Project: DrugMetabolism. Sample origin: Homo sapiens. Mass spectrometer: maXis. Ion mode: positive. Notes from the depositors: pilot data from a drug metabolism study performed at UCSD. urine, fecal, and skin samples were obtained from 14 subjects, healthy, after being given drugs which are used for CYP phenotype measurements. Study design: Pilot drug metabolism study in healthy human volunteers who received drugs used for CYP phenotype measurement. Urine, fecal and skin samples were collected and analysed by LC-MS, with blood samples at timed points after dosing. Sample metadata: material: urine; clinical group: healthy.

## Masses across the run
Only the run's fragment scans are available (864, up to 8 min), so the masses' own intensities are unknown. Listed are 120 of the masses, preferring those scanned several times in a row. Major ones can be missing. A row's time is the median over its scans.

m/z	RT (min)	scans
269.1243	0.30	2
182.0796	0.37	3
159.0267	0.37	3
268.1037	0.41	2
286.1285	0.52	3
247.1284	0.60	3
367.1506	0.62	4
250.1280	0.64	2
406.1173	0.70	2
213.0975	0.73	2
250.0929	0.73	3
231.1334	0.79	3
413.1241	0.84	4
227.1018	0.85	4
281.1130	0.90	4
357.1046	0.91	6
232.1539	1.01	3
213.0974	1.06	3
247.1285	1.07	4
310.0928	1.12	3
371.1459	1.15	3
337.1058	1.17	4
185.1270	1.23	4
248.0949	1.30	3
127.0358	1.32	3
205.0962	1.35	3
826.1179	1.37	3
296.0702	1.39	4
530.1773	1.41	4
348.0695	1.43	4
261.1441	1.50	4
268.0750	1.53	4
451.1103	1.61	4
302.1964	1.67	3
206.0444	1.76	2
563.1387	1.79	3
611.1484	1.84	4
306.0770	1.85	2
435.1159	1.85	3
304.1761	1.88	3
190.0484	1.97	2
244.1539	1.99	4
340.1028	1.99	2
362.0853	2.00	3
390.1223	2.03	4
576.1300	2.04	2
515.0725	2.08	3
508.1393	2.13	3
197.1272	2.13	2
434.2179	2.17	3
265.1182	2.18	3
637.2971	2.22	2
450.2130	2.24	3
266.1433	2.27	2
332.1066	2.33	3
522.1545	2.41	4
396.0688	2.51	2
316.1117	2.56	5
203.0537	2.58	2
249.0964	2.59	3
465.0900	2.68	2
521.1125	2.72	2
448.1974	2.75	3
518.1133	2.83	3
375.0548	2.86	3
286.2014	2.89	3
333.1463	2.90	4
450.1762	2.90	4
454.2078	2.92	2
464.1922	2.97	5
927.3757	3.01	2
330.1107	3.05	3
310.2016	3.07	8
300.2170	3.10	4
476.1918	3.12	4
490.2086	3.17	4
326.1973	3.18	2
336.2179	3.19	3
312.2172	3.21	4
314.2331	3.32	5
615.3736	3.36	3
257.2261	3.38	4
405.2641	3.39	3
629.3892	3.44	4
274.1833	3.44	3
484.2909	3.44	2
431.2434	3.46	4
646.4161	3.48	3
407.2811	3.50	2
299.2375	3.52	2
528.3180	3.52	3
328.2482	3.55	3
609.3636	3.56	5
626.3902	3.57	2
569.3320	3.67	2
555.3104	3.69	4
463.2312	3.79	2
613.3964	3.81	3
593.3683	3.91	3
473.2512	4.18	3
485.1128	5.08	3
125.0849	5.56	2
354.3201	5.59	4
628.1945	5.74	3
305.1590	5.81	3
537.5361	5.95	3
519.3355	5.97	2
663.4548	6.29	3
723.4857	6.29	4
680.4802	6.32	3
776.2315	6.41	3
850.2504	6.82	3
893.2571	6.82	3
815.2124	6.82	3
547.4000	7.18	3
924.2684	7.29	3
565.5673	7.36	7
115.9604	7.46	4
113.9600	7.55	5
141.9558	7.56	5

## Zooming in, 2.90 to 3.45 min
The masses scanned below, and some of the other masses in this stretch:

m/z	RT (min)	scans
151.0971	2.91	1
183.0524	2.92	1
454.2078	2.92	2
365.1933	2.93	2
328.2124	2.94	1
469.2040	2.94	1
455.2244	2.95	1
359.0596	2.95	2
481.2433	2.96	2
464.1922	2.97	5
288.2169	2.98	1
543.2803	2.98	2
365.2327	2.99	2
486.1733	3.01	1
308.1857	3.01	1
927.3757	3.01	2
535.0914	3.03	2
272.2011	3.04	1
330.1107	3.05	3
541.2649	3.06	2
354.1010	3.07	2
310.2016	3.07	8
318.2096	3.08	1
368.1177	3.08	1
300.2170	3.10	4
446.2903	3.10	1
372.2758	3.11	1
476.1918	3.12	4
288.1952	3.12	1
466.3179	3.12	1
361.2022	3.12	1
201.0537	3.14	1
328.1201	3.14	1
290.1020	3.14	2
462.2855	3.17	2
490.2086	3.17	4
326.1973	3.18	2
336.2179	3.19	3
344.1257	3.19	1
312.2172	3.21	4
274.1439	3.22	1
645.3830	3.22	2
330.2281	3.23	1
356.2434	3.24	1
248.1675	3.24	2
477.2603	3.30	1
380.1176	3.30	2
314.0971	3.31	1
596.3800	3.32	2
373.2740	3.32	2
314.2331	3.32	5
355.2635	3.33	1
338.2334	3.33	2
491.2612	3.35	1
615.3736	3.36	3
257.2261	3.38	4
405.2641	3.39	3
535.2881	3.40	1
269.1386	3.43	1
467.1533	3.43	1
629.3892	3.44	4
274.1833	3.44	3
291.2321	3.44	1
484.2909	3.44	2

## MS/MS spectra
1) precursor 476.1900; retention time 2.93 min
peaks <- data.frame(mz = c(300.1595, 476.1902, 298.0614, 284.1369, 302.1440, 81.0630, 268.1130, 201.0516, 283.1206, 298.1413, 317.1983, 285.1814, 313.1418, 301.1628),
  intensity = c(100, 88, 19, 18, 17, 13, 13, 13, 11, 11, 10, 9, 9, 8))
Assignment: Tentative composition C24H30NO9+. This scan alone may not settle the call. Confidence 0.65.
Peak assignments:
- 283.1206 C17H17NO3+•
- 298.1413 C18H20NO3+
- 300.1595 C18H22NO3+
- 313.1418 C19H21O4+
- 476.1902 precursor

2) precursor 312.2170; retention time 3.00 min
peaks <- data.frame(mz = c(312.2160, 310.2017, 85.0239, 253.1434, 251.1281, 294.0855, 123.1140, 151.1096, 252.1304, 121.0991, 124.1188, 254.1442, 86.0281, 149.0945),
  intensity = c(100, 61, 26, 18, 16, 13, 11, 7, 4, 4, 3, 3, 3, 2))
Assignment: The ion is C17H30NO4+.

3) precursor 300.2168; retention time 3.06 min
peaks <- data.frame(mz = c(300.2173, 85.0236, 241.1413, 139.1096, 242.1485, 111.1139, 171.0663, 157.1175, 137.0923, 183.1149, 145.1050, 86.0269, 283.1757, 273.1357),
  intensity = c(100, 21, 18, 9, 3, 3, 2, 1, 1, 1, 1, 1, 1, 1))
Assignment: Tentative composition C16H30NO4+. This scan alone may not settle the call.

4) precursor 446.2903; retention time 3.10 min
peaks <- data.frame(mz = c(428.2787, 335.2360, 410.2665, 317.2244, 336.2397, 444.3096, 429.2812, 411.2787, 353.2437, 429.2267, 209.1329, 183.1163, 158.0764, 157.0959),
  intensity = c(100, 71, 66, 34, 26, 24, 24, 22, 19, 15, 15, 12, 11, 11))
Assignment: The ion is C26H40NO5+. Confidence 0.98. Likely class: Steroids and steroid derivatives.
Peak assignments:
- 183.1163 C14H15+
- 209.1329 C16H17+
- 317.2244 C24H29+
- 335.2360 C24H31O+
- 353.2437 C24H33O2+
- 410.2665 C26H36NO3+
- 428.2787 C26H38NO4+

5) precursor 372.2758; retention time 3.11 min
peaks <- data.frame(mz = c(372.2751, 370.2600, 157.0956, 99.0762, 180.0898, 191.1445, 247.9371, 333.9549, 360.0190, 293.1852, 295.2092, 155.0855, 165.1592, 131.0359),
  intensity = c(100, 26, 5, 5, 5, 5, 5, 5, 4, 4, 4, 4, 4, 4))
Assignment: Low-mass fragments fit 155.0855 C12H11+. No confident formula. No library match.

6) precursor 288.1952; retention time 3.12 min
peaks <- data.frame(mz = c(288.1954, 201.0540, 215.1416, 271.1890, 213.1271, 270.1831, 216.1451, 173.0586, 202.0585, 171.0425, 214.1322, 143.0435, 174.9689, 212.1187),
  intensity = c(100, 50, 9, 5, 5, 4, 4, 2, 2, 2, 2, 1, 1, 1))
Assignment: Tentative composition C18H26NO2+.

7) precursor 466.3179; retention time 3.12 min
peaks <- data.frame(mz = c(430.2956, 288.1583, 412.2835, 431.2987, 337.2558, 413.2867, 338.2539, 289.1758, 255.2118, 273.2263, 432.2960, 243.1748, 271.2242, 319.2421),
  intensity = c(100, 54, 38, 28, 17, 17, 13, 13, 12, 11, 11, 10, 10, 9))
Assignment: Likely formula C26H43NO6 ([M+H]+, ion C26H44NO6+). Confidence 0.92. Likely class: Steroids and steroid derivatives.
Candidates for C26H43NO6 [M+H]+, with the chance of each:
- glycohyocholic acid, CC(CCC(=O)NCC(=O)O)C1CCC2C3C(O)C(O)C4CC(O)CCC4(C)C3CCC12C: 0.22
- CC(CCC(=O)NCC(=O)O)C1CCC2C3(O)CCC4CC(O)CCC4(C)C3CC(O)C12C: 0.07
- something else: 0.71
Peak assignments:
- 243.1748 C17H23O+
- 271.2242 C16H31O3+
- 319.2421 C24H31+
- 337.2558 C17H37O6+
- 338.2539 C16H36NO6+
- 412.2835 C26H38NO3+
- 430.2956 C26H40NO4+

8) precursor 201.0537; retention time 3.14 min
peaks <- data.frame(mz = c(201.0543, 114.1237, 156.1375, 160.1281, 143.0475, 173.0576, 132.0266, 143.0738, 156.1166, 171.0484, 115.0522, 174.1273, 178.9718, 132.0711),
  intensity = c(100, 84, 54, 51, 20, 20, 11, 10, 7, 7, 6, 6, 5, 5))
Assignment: Tentative composition C12H9O3+. This scan alone may not settle the call. Much of the strong signal is not assigned to this ion.

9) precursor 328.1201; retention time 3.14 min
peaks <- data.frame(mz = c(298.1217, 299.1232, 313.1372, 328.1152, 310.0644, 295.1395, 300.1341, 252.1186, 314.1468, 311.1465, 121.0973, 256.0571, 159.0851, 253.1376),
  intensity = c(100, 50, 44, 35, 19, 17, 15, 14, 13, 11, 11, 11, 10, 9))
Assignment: Tentative composition C13H23NNaO5S+. Another ion of the same compound would help confirm this.

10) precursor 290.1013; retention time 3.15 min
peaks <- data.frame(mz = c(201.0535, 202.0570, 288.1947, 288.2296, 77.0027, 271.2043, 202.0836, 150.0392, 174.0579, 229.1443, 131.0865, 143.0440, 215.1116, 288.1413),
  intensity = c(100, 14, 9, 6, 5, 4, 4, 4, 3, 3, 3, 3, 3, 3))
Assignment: Tentative composition C15H16NO5+. Confidence 0.53.
Peak assignments:
- 150.0392 C4H8NO5+
- 201.0535 C12H9O3+

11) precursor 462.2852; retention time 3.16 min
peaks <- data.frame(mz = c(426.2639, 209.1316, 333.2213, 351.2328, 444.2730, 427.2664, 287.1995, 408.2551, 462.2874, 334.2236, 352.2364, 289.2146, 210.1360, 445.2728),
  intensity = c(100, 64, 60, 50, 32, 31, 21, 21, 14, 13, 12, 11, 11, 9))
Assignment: The ion is C26H40NO6+. Confidence 1.00. Likely class: Steroids and steroid derivatives.
Peak assignments:
- 209.1316 C16H17+
- 287.1995 C19H27O2+
- 289.2146 C19H29O2+
- 333.2213 C24H29O+
- 351.2328 C24H31O2+
- 426.2639 C26H36NO4+
- 444.2730 C26H38NO5+
- 462.2874 precursor

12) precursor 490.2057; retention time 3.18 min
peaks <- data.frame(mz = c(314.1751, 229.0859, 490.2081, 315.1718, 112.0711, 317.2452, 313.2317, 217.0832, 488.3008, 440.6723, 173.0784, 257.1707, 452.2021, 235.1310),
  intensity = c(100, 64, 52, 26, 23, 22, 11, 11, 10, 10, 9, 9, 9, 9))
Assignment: Likely formula C25H31NO9 ([M+H]+, ion C25H32NO9+). Confidence 0.81. Likely class: Organooxygen compounds. This scan alone may not settle the call.
Candidates for C25H31NO9 [M+H]+, with the chance of each:
- COc1cc(C=CC=CC=CC(=O)N2CCCCC2)ccc1OC1OC(C(=O)O)C(O)C(O)C1O (in silico): 0.10
- something else: 0.90
Peak assignments:
- 229.0859 C14H13O3+
- 235.1310 C14H19O3+
- 314.1751 C19H24NO3+
- 315.1718 C23H23O+
- 490.2081 precursor

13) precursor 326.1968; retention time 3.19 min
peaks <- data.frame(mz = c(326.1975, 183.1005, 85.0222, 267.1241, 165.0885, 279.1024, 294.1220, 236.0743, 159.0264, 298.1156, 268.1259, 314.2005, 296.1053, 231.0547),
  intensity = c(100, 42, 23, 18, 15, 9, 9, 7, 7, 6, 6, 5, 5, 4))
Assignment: Tentative composition C17H28NO5+.

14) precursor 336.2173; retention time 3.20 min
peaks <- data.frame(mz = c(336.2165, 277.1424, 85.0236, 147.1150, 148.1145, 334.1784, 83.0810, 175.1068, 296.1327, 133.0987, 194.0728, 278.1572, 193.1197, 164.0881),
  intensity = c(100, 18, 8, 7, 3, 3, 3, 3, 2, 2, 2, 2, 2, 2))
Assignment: Tentative composition C19H30NO4+.

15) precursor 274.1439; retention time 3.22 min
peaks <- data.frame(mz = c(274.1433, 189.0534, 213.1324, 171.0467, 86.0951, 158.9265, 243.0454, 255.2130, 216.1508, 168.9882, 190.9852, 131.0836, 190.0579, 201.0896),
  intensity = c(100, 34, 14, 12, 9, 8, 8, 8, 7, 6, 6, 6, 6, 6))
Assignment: Likely formula C16H19NO3 ([M+H]+, ion C16H20NO3+).

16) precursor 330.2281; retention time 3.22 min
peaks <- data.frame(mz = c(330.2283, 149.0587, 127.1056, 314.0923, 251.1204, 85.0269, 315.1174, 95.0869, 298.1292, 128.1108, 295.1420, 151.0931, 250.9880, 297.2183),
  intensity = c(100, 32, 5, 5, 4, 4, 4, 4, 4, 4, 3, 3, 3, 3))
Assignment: Tentative composition C17H32NO5+.

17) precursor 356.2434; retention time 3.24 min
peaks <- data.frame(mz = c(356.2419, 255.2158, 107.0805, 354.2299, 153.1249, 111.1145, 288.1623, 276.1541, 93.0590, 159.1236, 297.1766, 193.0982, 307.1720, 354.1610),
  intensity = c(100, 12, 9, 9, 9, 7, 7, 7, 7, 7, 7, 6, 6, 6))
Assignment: Tentative composition C19H34NO5+. This scan alone may not settle the call.

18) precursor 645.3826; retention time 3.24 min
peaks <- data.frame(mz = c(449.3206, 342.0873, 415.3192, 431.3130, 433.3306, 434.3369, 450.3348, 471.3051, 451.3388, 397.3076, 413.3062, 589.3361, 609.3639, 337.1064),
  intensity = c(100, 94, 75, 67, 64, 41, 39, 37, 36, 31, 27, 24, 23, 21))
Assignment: Tentative composition C33H57O12+.

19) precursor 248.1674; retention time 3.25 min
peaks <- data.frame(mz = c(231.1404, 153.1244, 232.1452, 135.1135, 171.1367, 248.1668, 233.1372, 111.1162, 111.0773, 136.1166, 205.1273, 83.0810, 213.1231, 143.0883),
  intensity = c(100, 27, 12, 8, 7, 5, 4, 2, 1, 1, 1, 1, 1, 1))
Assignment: Tentative composition C12H26NO2S+. Another ion of the same compound would help confirm this. Confidence 0.78.
Peak assignments:
- 171.1367 C10H19O2+
- 231.1404 C12H23O2S+
- 248.1668 precursor

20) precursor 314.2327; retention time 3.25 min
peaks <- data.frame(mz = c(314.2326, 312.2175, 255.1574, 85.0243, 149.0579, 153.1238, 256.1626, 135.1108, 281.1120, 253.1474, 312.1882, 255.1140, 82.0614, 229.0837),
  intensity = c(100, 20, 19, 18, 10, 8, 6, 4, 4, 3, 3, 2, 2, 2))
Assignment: The ion is C17H32NO4+.

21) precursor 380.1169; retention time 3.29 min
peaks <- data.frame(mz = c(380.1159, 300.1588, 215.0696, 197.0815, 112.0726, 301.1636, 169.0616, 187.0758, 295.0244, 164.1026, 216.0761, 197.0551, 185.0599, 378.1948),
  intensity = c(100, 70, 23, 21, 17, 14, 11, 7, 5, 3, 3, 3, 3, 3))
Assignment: Tentative composition C18H22NO6S+. This scan alone may not settle the call. Confidence 0.70.
Peak assignments:
- 187.0758 C12H11O2+
- 197.0815 C13H11NO+•
- 215.0696 C13H11O3+
- 295.0244 C13H11O6S+
- 300.1588 C18H22NO3+
- 380.1159 precursor

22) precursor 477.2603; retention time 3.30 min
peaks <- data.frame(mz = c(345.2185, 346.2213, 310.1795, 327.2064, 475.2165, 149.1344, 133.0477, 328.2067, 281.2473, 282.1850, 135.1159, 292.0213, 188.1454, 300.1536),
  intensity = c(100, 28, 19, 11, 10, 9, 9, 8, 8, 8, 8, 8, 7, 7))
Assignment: Losses from the precursor: C5H8O4 to 345.2185. Low-mass fragments fit 135.1159 C10H15+. No confident formula. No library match.

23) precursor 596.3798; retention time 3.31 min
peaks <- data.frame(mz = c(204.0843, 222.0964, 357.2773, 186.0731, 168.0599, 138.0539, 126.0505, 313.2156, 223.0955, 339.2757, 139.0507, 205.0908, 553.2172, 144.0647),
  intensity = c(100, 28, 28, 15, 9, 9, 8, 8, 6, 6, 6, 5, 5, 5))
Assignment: Likely formula C32H53NO9 ([M+H]+, ion C32H54NO9+). Confidence 0.93. Likely class: Steroids and steroid derivatives.
Candidates for C32H53NO9 [M+H]+, with the chance of each:
- CC(=O)NC1C(OC2CC3C4CCC(C(C)CCC(=O)O)C4(C)CCC3C3(C)CCC(O)CC23)OC(CO)C(O)C1O: 0.17
- CC(=O)NC1C(OC2CCC3(C)C(CCC4C3CC(O)C3(C)C(C(C)CCC(=O)O)CCC43)C2)OC(CO)C(O)C1O: 0.17
- CC(=O)NC1C(OC2CCC3(C)C(C2)CC(O)C2C3CCC3(C)C(C(C)CCC(=O)O)CCC23)OC(CO)C(O)C1O: 0.10
- CC(=O)NC1C(OC2CCC3(C)C(C2)C(O)CC2C4CCC(C(C)CCC(=O)O)C4(C)CCC23)OC(CO)C(O)C1O: 0.08
- CC(=O)NC1C(OC2CC3CC(O)CCC3(C)C3CCC4(C)C(C(C)CCC(=O)O)CCC4C23)OC(CO)C(O)C1O: 0.07
- something else: 0.41
Peak assignments:
- 138.0539 C7H8NO2+
- 144.0647 C6H10NO3+
- 204.0843 C8H14NO5+
- 222.0964 C8H16NO6+
- 223.0955 C12H15O4+
- 313.2156 C21H29O2+
- 357.2773 C24H37O2+

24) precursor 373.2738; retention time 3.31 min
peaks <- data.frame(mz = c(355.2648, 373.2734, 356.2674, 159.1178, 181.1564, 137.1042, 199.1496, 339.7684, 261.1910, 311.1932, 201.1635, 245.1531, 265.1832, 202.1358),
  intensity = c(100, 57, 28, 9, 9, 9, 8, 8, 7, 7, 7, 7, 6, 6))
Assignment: The ion is C24H37O3+. This scan alone may not settle the call.

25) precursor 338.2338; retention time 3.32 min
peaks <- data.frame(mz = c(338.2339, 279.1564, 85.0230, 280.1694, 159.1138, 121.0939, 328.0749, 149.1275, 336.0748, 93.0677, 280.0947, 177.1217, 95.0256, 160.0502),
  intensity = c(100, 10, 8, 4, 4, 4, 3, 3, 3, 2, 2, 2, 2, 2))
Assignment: Tentative composition C19H32NO4+. This scan alone may not settle the call.

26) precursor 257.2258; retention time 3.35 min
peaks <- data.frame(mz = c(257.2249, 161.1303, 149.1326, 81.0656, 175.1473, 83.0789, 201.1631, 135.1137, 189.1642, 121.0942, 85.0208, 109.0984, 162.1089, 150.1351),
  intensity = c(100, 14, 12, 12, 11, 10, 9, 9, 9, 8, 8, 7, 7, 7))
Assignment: Tentative composition C19H29+.

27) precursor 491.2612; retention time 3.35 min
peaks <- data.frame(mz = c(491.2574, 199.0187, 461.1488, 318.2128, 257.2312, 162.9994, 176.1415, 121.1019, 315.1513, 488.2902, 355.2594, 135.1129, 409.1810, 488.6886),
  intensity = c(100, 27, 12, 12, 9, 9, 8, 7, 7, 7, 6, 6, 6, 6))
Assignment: Likely formula C25H40O8 ([M+Na]+, ion C25H40NaO8+).

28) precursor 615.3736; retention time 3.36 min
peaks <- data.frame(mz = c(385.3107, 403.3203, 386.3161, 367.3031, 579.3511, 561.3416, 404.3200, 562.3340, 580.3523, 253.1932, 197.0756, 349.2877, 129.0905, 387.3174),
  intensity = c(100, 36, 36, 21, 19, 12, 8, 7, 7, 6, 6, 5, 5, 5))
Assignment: Likely formula C32H54O11 ([M+H]+, ion C32H55O11+). Confidence 0.88. Likely class: Steroids and steroid derivatives.
Peak assignments:
- 129.0905 C7H13O2+
- 253.1932 C19H25+
- 385.3107 C26H41O2+
- 403.3203 C26H43O3+
- 561.3416 C32H49O8+
- 579.3511 C32H51O9+

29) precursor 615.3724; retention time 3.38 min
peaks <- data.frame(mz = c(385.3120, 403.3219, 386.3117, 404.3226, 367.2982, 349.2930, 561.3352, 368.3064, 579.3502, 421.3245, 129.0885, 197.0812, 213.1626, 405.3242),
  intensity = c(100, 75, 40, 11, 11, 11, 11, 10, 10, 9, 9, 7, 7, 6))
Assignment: The ion is C32H55O11+. This scan alone may not settle the call.

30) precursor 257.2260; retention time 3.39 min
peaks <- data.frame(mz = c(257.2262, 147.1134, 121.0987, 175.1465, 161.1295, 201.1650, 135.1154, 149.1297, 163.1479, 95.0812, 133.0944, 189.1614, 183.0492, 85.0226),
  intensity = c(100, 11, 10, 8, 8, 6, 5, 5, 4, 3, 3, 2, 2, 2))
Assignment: Tentative composition C19H29+.

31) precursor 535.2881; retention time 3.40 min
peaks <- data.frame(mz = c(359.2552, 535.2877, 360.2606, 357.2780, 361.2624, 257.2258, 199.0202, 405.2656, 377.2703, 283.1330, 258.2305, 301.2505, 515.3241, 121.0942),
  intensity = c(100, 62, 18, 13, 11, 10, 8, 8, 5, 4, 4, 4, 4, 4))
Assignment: Likely formula C27H44O9 ([M+Na]+, ion C27H44NaO9+). Confidence 0.90. Likely class: Steroids and steroid derivatives.
Candidates for C27H44O9 [M+Na]+, with the chance of each:
- Pregnanetriol 3a-O-b-glucuronide, CC(O)C1(O)CCC2C3CCC4CC(OC5OC(C(=O)O)C(O)C(O)C5O)CCC4(C)C3CCC21C: 0.09
- CC(O)C1CCC2C3CC(O)C4CC(OC5OC(C(=O)O)C(O)C(O)C5O)CCC4(C)C3CCC12C: 0.04
- something else: 0.87
Peak assignments:
- 199.0202 C6H8NaO6+
- 257.2258 C19H29+
- 283.1330 C18H19O3+
- 357.2780 C24H37O2+
- 359.2552 C21H36NaO3+
- 535.2877 precursor

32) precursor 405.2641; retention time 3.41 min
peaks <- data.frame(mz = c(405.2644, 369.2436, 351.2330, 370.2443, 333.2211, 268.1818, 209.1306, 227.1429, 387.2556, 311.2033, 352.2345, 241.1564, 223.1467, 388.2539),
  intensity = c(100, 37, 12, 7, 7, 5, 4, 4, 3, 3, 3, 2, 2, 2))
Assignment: Likely formula C24H36O5 ([M+H]+, ion C24H37O5+). Confidence 0.92. Likely class: Steroids and steroid derivatives.
Candidates for C24H36O5 [M+H]+, with the chance of each:
- 7alpha,12alpha-dihydroxy-3-oxochol-4-en-24-oate, CC(CCC(=O)O)C1CCC2C3C(O)CC4=CC(=O)CCC4(C)C3CC(O)C12C: 0.36
- CC(CCC(=O)O)C1CCC2C3C(O)CC4=CC(=O)CCC4(C)C3(O)CCC12C: 0.14
- 3alpha,12alpha-Dihydroxy-6-oxo-5beta-chol-7-en-24-oic Acid, CC(CCC(=O)O)C1CCC2C3=CC(=O)C4CC(O)CCC4(C)C3CC(O)C21C: 0.11
- something else: 0.39
Peak assignments:
- 209.1306 C16H17+
- 227.1429 C16H19O+
- 241.1564 C17H21O+
- 268.1818 C19H24O+•
- 333.2211 C24H29O+
- 351.2330 C24H31O2+
- 369.2436 C24H33O3+
- 405.2644 precursor

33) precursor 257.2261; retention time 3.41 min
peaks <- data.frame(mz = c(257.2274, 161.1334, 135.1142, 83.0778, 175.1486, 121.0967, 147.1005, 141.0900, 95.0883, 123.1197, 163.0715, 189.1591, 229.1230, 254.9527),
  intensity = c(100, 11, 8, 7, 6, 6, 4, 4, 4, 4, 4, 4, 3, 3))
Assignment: Tentative composition C19H29+.

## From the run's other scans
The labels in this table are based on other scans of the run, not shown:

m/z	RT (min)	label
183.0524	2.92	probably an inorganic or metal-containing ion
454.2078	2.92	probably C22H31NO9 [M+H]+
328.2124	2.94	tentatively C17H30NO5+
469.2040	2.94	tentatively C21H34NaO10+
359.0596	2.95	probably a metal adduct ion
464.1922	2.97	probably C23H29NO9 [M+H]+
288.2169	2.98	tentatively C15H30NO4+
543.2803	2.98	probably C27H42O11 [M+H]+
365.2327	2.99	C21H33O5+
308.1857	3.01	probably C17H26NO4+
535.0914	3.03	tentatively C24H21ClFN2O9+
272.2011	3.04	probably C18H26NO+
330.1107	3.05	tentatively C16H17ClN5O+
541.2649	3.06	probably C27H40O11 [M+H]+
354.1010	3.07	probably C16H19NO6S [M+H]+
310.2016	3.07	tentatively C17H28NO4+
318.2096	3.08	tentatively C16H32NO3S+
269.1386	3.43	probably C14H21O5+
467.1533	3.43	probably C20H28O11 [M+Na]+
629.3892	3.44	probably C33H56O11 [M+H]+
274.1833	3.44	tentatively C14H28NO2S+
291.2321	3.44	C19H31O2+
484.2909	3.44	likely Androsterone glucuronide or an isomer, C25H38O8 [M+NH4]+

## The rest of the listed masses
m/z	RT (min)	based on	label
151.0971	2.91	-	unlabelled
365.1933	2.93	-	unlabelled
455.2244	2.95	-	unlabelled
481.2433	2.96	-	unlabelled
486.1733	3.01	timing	probably [M+Na]+ of the molecule that gives 464.1922 (C23H29NO9)
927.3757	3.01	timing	probably [2M+H]+ of the molecule that gives 464.1922 (C23H29NO9)
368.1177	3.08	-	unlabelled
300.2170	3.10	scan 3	tentatively C16H30NO4+
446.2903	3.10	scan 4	C26H40NO5+
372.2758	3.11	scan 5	unlabelled
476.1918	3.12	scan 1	tentatively C24H30NO9+
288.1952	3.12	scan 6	tentatively C18H26NO2+
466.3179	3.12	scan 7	probably C26H43NO6 [M+H]+
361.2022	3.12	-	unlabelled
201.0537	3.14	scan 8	tentatively C12H9O3+ (the spectrum may be mixed)
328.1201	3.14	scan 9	tentatively C13H23NNaO5S+
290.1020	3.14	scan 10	tentatively C15H16NO5+
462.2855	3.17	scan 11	C26H40NO6+
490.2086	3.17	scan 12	probably C25H31NO9 [M+H]+
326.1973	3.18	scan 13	tentatively C17H28NO5+
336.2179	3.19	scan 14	tentatively C19H30NO4+
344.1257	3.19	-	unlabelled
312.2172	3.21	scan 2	probably C17H30NO4+
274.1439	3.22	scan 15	probably C16H19NO3 [M+H]+
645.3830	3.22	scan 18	tentatively C33H57O12+
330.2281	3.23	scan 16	tentatively C17H32NO5+
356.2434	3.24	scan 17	tentatively C19H34NO5+
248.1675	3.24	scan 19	tentatively C12H26NO2S+
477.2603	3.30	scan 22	unlabelled
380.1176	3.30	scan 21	tentatively C18H22NO6S+
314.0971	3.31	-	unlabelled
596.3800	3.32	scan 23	probably C32H53NO9 [M+H]+
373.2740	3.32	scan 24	probably C24H37O3+
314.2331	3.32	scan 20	probably C17H32NO4+
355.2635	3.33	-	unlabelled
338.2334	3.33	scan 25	tentatively C19H32NO4+
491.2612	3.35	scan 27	probably C25H40O8 [M+Na]+
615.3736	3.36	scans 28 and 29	probably C32H54O11 [M+H]+
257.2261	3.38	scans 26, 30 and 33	tentatively C19H29+
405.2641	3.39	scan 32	probably C24H36O5 [M+H]+
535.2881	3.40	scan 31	probably C27H44O9 [M+Na]+

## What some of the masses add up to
- At 2.97 min, 3 masses probably come from one molecule, C23H29NO9: 464.1922 [M+H]+, 486.1733 [M+Na]+ and 927.3757 [2M+H]+.